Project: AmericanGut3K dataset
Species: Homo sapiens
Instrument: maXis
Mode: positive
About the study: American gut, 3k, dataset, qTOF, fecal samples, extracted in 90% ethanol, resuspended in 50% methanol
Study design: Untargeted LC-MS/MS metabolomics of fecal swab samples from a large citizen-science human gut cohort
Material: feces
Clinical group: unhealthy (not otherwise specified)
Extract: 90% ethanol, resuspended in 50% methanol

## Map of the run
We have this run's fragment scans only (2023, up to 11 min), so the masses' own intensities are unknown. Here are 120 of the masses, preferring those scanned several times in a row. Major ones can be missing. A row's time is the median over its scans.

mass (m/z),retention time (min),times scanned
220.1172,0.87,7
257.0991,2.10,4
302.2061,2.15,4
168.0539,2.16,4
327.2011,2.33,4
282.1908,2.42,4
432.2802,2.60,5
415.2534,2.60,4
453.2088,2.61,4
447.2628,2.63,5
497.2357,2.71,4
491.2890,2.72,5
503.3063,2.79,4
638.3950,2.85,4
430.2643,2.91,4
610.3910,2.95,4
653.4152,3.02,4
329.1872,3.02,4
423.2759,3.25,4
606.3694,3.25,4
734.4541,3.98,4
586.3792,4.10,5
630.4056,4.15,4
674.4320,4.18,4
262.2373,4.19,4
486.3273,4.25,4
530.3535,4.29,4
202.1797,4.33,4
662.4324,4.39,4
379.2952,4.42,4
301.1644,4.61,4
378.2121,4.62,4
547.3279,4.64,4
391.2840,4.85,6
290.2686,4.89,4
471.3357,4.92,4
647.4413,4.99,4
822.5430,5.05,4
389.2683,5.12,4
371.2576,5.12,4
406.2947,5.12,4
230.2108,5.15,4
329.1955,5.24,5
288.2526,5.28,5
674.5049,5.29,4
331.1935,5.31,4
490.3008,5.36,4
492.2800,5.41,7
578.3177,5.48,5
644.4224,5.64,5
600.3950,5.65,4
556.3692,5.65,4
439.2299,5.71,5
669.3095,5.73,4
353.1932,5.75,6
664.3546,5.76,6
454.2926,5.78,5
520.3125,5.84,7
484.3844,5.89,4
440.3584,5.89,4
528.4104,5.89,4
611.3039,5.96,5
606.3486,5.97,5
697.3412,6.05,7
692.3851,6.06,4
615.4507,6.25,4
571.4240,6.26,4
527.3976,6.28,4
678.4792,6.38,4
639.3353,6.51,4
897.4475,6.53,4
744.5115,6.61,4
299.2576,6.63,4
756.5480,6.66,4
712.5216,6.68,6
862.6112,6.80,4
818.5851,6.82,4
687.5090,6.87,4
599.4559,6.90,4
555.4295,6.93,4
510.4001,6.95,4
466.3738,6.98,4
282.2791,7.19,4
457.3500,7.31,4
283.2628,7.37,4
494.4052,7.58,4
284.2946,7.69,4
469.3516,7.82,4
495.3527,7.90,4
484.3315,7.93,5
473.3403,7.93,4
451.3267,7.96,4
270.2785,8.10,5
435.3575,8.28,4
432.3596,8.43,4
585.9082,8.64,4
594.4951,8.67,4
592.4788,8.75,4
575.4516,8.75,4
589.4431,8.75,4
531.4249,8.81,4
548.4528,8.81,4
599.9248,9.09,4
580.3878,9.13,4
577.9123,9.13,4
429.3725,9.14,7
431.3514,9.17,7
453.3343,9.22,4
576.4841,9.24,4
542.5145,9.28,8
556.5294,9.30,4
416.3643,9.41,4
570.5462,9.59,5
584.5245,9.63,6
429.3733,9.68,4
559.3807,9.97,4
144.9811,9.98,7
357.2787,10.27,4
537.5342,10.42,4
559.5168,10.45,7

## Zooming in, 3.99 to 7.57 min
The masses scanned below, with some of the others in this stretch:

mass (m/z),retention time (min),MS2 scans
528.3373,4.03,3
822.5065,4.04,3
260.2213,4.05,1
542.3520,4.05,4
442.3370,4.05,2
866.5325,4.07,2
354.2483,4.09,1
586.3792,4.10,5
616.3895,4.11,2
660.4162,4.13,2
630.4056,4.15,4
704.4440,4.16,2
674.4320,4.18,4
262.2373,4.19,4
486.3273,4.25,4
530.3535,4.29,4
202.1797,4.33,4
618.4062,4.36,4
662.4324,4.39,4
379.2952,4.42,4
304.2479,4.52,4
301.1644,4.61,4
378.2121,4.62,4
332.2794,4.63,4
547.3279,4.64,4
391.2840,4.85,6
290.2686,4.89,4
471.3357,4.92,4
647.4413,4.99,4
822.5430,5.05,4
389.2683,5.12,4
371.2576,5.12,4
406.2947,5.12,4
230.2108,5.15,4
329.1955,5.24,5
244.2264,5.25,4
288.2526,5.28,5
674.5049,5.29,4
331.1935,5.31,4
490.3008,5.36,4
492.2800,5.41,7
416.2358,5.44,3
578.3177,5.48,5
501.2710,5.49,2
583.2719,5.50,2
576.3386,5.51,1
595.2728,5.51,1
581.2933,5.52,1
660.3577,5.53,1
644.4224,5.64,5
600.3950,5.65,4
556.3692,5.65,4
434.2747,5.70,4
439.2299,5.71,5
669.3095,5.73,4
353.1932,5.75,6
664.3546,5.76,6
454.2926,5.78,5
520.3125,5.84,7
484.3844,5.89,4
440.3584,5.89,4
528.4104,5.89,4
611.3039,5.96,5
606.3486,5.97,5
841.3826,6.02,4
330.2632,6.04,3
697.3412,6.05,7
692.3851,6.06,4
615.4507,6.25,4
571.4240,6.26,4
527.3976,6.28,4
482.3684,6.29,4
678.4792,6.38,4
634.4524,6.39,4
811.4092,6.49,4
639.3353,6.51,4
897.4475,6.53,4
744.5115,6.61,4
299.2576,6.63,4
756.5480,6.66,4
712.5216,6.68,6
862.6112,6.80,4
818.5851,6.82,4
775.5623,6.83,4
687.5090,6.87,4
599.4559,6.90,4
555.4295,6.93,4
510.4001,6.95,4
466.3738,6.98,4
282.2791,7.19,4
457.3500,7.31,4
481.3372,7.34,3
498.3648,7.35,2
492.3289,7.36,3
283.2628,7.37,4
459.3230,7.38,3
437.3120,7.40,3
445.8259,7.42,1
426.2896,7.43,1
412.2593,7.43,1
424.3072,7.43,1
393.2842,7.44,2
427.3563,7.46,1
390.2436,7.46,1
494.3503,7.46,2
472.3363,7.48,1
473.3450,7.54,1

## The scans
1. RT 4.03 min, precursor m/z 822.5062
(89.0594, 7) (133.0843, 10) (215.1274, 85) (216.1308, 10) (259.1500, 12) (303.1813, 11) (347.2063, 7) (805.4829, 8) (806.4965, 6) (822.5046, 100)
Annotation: Ion C37H76NO18+, likely [M+NH4]+ of C37H72O18; structure open.
Chance of each structure for C37H72O18 [M+NH4]+: O=C(O)CCCCCCCC(=O)OCCOCCOCCOCCOCCOCCOCCOCCOCCOCCOCCOCCOCCOCCO (in silico): 0.19; other: 0.81

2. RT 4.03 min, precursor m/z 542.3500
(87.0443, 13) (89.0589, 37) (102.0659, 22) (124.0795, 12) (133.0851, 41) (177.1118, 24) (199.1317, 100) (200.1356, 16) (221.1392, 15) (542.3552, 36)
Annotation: Ion formula probably C25H52NO11+.

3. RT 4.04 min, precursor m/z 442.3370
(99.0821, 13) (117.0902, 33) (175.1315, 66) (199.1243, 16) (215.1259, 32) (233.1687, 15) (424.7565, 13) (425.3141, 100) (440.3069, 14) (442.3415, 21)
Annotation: Ion formula probably C21H48NO8+. A better scan would help confirm this.

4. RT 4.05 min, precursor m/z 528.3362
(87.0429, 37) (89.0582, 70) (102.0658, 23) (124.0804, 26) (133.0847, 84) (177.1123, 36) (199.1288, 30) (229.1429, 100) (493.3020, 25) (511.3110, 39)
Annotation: Neutral losses: NH3 to 511.3110. Ion formula probably C24H50NO11+. A better scan would help confirm this.

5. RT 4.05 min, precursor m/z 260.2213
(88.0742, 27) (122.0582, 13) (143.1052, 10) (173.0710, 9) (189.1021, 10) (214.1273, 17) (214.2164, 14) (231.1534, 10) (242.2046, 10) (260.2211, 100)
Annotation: Neutral losses: CH2O2 to 214.2164. Ion C14H30NO3+, likely [M+H]+ of C14H29NO3; structure open.

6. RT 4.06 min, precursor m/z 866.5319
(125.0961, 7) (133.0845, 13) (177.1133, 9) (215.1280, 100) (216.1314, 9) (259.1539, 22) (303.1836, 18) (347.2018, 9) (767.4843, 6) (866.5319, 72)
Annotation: Ion C39H80NO19+, likely [M+NH4]+ of C39H76O19; structure open.
Chance of each structure for C39H76O19 [M+NH4]+: O=C(O)CCCCCCCC(=O)OCCOCCOCCOCCOCCOCCOCCOCCOCCOCCOCCOCCOCCOCCOCCO (in silico): 0.20; other: 0.80

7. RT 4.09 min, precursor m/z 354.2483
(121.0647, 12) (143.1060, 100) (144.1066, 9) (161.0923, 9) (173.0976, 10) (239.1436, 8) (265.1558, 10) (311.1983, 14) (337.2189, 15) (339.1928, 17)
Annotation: Ion C16H36NO7+, likely [M+NH4]+ of C16H32O7; structure open. A better scan would help confirm this.
Chance of each structure for C16H32O7 [M+NH4]+: CCCCCC(=O)OCCOCCOCCOCCOCCO: 0.11; other: 0.89

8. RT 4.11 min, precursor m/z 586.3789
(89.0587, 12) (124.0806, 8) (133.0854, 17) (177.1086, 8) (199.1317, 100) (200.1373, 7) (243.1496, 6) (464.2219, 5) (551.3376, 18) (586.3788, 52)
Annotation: Ion C27H56NO12+, likely [M+NH4]+ of C27H52O12; structure open. A better scan would help confirm this.

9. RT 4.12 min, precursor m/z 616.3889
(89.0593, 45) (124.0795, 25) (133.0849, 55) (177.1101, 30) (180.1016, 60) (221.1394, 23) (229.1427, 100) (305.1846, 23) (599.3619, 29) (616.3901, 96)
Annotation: Neutral losses: NH3 to 599.3619. Ion formula probably C28H58NO13+. A better scan would help confirm this.

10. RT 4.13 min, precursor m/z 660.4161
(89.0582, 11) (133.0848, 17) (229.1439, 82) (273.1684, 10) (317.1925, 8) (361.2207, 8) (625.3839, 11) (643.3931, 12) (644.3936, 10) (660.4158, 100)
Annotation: Ion formula probably C30H62NO14+.

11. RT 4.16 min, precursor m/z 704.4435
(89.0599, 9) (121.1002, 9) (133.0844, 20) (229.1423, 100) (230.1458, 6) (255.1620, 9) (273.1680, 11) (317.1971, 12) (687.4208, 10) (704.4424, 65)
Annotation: Ion C32H66NO15+, likely [M+NH4]+ of C32H62O15; structure open.
Chance of each structure for C32H62O15 [M+NH4]+: O=C(O)CCCCCCCCC(=O)OCCOCCOCCOCCOCCOCCOCCOCCOCCOCCOCCO (in silico): 0.12; O=C(CCCCCCCCC(=O)OCCOCCOCCOCCOCCOCCO)OCCOCCOCCOCCOCCO (in silico): 0.04; other: 0.84

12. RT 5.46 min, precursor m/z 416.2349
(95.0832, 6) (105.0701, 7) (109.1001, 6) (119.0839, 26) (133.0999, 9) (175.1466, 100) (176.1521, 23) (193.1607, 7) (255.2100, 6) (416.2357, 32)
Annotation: Ion C23H34N3O2S+, likely [M+H]+ of C23H33N3O2S; structure open.
Chance of each structure for C23H33N3O2S [M+H]+: Cc1cc(C(C)(C)C)cc(C)c1CN1CCN(c2ccc(S(N)(=O)=O)cc2)CC1: 0.53; other: 0.47

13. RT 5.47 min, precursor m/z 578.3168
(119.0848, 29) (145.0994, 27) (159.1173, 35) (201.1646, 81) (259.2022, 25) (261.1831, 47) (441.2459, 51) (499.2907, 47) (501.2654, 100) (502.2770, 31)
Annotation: Ion formula probably C27H48NO12+. A better scan would help confirm this.
Chance of each structure for C27H44O12 [M+NH4]+: CC(C)C1CCC(COC2OC(CO)C(O)C(O)C2O)=C2CCC(COC3OC(CO)C(O)C(O)C3O)=CC21: 0.06; CC1=CC2C(=C(COC3OC(CO)C(O)C(O)C3O)CCC2C(C)COC2OC(CO)C(O)C(O)C2O)CC1: 0.06; other: 0.88

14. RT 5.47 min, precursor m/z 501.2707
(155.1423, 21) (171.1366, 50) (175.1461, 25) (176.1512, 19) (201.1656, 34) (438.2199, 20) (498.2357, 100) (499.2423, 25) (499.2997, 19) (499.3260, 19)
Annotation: Ion formula probably C25H41O10+. A better scan would help confirm this. Some main peaks are unassigned, so the spectrum may be mixed.

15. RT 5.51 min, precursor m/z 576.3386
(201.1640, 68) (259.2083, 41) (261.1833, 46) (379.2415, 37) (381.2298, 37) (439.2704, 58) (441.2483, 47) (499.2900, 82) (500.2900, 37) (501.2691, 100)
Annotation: Not annotated.

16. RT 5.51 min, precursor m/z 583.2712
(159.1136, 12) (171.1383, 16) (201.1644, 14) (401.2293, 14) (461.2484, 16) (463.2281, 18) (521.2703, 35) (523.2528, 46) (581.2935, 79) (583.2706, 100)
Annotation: Ion formula probably C27H44NaO12+. A better scan would help confirm this.

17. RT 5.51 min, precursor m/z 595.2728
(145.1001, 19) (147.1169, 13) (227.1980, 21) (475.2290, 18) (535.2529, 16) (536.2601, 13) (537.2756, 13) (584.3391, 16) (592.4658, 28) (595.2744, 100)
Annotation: Neutral losses: C2H4O2 to 535.2529. Small ions: 147.1169 C11H15+, 145.1001 C11H13+.

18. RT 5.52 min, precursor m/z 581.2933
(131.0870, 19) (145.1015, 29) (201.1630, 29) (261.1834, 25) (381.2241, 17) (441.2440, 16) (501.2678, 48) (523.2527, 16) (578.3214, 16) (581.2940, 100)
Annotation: Ion formula probably C30H45O11+. A better scan would help confirm this.

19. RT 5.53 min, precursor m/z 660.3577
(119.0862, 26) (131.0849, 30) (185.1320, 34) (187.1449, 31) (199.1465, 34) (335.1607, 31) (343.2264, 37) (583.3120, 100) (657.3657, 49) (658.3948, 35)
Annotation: Ion formula probably C32H54NO13+. A better scan would help confirm this.

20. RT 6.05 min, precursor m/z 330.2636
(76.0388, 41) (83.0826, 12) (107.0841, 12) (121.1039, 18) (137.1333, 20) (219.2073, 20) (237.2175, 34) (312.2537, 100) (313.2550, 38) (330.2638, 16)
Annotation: Neutral losses: H2O to 312.2537. Ion formula C18H36NO4+; adduct and structure open. A better scan would help confirm this.

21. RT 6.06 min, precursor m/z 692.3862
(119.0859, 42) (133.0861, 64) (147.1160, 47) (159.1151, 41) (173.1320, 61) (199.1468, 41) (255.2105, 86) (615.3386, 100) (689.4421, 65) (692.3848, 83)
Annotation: Ion formula probably C33H58NO14+. A better scan would help confirm this.

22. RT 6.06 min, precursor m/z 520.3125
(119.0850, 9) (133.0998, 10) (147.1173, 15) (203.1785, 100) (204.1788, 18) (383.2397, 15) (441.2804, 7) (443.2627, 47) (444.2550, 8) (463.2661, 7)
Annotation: Ion formula probably C25H46NO10+.

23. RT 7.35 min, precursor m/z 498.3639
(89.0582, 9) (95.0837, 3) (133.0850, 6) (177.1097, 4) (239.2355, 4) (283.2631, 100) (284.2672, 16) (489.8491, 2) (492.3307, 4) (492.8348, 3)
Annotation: Ion formula probably C24H52NO9+. The call may need more than this one scan. Some main peaks are unassigned, so the spectrum may be mixed.

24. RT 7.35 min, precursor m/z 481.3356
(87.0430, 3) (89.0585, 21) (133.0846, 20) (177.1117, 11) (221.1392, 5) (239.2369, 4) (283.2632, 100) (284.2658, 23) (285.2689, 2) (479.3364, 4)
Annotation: Small ions: 89.0585 C4H9O2+. Often a marker: 89.0585 (polyethylene glycol unit); isomers are possible. Tentative formulas, best first: C24H49O9+ 0.51. The first would be C24H48O9 as [M+H]+.

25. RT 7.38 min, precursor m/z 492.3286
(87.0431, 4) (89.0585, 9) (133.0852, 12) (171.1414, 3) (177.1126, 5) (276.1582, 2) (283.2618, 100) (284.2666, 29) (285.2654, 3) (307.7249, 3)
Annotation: Ion formula probably C28H46NO6+. A better scan would help confirm this.

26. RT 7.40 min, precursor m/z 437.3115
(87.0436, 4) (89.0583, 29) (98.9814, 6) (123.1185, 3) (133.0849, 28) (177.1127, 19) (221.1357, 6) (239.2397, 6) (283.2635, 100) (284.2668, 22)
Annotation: Tentative formulas, best first: C22H45O8+ 0.27.

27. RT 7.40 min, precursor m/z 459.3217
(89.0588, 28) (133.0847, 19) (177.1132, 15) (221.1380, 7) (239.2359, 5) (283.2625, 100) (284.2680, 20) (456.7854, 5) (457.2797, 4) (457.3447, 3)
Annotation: Ion formula probably C27H43N2O4+. A better scan would help confirm this.

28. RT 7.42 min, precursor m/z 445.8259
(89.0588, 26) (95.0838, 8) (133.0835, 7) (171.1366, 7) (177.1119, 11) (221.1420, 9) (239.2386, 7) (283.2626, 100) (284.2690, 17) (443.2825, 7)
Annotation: Small ions: 89.0588 C4H9O2+. Often a marker: 89.0588 (polyethylene glycol unit); isomers are possible.

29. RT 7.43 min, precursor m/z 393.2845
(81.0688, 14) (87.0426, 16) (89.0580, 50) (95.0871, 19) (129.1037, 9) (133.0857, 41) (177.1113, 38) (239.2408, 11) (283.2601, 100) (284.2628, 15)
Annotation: No confident match or formula.

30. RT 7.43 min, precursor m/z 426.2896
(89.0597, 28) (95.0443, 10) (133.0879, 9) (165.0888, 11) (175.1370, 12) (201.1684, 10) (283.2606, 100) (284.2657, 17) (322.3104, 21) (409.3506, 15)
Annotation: Small ions: 89.0597 C4H9O2+. Often a marker: 89.0597 (polyethylene glycol unit); isomers are possible.

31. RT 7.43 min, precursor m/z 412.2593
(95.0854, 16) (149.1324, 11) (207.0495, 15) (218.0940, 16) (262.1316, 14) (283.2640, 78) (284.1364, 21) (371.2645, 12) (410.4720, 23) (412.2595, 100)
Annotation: Small ions: 149.1324 C11H17+, 95.0854 C7H11+.

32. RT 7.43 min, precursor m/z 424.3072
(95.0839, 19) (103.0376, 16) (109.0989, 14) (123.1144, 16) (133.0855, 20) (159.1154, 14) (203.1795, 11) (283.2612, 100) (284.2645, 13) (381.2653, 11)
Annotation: Ion formula probably C24H42NO5+. A better scan would help confirm this.

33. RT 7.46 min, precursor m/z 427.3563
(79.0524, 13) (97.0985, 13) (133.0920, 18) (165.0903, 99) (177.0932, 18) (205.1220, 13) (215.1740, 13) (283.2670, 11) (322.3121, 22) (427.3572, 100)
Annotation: Ion formula probably C29H47O2+.

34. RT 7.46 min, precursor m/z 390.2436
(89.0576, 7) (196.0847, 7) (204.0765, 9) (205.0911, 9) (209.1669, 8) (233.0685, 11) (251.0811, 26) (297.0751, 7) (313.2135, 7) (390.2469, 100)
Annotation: Ion formula probably C23H36NO2S+. A better scan would help confirm this.

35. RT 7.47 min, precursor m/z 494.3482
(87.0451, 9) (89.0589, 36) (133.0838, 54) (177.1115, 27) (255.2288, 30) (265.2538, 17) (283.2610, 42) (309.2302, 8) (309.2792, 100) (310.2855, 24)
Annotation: Ion formula probably C28H48NO6+. A better scan would help confirm this.

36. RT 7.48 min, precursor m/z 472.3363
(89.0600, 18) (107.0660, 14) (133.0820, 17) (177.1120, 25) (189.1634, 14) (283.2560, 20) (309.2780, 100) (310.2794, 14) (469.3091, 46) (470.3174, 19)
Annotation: Small ions: 89.0600 C4H9O2+. Often a marker: 89.0600 (polyethylene glycol unit); isomers are possible.

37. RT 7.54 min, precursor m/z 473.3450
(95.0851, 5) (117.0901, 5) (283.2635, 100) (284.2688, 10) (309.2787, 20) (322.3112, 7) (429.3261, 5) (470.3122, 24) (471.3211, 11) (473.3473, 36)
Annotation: Ion formula probably C26H49O7+. A better scan would help confirm this.
Chance of each structure for C26H48O7 [M+H]+: 6-[2-(2-hexadecanoyloxyethoxy)ethoxy]-6-oxohexanoic acid, CCCCCCCCCCCCCCCC(=O)OCCOCCOC(=O)CCCCC(=O)O (in silico): 0.06; bkos#36, CC1OC(OCCCCCCCCCCCCCCCCCC(=O)CC(=O)O)C(O)CC1O: 0.04; other: 0.90

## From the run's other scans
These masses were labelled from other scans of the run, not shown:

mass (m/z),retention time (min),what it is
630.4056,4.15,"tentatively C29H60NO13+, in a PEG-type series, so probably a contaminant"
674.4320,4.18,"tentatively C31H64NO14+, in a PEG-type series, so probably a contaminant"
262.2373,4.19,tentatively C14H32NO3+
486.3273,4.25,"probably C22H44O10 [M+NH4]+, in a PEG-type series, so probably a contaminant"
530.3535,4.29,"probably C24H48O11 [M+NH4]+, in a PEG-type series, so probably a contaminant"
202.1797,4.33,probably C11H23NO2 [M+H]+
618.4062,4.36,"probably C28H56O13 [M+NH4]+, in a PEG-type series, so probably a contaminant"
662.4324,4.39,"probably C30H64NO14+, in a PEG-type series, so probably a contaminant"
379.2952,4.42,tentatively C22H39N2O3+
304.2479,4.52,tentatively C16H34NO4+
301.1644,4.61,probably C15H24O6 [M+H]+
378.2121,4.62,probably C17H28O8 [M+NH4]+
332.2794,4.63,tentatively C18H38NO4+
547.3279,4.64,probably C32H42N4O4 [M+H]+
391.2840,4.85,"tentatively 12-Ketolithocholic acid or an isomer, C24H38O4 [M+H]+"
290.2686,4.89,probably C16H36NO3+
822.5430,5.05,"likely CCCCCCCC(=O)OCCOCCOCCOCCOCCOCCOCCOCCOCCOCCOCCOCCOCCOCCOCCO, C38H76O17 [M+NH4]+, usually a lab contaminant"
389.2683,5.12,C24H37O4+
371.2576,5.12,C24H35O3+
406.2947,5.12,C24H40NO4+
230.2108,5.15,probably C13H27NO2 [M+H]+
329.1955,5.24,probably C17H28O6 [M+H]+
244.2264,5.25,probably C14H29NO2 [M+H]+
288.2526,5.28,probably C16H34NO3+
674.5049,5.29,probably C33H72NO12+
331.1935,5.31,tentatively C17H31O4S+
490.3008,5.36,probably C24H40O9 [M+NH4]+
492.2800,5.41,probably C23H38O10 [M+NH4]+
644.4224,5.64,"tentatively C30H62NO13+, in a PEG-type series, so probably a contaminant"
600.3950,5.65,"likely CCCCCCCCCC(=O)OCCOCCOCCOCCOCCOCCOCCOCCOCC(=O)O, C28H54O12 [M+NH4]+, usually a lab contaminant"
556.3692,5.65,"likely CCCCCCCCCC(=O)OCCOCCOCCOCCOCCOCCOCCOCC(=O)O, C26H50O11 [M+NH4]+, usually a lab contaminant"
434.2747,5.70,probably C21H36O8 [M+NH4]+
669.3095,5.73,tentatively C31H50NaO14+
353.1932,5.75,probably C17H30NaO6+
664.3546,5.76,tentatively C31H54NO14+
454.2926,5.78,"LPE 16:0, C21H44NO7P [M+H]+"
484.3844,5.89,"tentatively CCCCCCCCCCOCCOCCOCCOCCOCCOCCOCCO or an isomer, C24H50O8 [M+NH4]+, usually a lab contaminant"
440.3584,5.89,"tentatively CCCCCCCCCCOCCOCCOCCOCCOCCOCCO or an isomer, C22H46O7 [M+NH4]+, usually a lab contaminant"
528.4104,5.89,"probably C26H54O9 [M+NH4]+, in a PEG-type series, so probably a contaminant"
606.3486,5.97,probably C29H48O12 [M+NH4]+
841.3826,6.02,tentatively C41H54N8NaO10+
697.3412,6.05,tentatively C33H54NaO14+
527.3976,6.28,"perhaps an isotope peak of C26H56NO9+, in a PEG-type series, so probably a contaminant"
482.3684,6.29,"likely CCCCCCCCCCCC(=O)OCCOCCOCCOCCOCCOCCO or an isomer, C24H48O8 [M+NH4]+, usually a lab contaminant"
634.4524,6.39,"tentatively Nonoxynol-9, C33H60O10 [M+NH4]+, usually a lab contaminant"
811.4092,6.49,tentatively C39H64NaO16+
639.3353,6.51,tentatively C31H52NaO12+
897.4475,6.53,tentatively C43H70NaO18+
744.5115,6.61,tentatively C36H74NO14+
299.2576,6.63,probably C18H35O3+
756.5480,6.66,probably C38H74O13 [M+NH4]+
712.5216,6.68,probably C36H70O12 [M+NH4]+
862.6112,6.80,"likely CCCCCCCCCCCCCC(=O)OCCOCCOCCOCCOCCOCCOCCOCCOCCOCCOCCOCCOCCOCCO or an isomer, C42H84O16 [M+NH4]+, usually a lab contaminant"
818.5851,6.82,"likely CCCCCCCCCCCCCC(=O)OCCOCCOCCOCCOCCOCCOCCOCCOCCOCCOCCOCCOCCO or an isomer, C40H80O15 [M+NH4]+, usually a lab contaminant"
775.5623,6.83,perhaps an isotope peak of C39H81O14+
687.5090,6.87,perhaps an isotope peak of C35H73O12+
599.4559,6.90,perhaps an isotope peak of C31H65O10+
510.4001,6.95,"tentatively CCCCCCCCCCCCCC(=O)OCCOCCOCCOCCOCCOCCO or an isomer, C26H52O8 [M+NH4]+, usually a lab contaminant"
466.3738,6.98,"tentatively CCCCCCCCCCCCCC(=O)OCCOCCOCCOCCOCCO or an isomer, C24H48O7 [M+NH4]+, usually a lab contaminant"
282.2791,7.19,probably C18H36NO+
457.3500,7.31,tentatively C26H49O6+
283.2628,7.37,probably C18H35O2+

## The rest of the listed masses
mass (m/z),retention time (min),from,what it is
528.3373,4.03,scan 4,"tentatively C24H50NO11+, in a PEG-type series, so probably a contaminant"
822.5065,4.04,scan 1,"probably C37H72O18 [M+NH4]+, in a PEG-type series, so probably a contaminant"
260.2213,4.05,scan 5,probably C14H29NO3 [M+H]+
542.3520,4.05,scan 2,"tentatively C25H52NO11+, in a PEG-type series, so probably a contaminant"
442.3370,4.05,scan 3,tentatively C21H48NO8+
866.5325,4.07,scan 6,"probably C39H76O19 [M+NH4]+, in a PEG-type series, so probably a contaminant"
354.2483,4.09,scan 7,probably C16H32O7 [M+NH4]+
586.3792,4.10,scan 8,"probably C27H52O12 [M+NH4]+, in a PEG-type series, so probably a contaminant"
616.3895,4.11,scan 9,"tentatively C28H58NO13+, in a PEG-type series, so probably a contaminant"
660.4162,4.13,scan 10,"tentatively C30H62NO14+, in a PEG-type series, so probably a contaminant"
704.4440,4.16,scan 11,"probably C32H62O15 [M+NH4]+, in a PEG-type series, so probably a contaminant"
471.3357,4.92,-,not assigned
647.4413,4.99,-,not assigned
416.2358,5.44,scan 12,probably C23H33N3O2S [M+H]+
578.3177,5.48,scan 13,tentatively C27H48NO12+
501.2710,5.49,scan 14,tentatively C25H41O10+ (the spectrum may be mixed)
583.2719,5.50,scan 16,tentatively C27H44NaO12+
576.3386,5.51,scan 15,not assigned
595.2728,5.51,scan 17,not assigned
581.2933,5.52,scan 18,tentatively C30H45O11+
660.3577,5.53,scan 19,tentatively C32H54NO13+
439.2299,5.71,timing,probably [M+Na]+ of the molecule that gives 434.2747 (C21H36O8)
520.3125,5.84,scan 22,tentatively C25H46NO10+
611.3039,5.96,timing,probably [M+Na]+ of the molecule that gives 606.3486 (C29H48O12)
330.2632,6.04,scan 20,probably C18H36NO4+
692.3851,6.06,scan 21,tentatively C33H58NO14+
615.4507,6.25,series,"probably a PEG-type polymer or detergent, one of a series with steps of C2H4O"
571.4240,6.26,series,"probably a PEG-type polymer or detergent, one of a series with steps of C2H4O"
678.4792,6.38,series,"probably a PEG-type polymer or detergent, one of a series with steps of C2H4O"
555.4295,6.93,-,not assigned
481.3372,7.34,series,"probably a PEG-type polymer or detergent, one of a series with steps of C2H4O"
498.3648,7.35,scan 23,tentatively C24H52NO9+ (the spectrum may be mixed)
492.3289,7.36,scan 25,tentatively C28H46NO6+
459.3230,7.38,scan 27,tentatively C27H43N2O4+
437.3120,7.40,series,"probably a PEG-type polymer or detergent, one of a series with steps of C2H4O"
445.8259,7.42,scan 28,not assigned
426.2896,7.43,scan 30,not assigned
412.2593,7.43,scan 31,not assigned
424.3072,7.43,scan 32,tentatively C24H42NO5+
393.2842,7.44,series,"probably a PEG-type polymer or detergent, one of a series with steps of C2H4O"
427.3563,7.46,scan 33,tentatively C29H47O2+
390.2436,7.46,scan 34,tentatively C23H36NO2S+
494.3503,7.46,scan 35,tentatively C28H48NO6+
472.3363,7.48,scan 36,not assigned
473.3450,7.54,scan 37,tentatively C26H49O7+

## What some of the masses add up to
- At 5.70 min, 2 masses probably come from one molecule, C21H36O8: 434.2747 [M+NH4]+ and 439.2299 [M+Na]+.
- At 5.97 min, 2 masses probably come from one molecule, C29H48O12: 606.3486 [M+NH4]+ and 611.3039 [M+Na]+.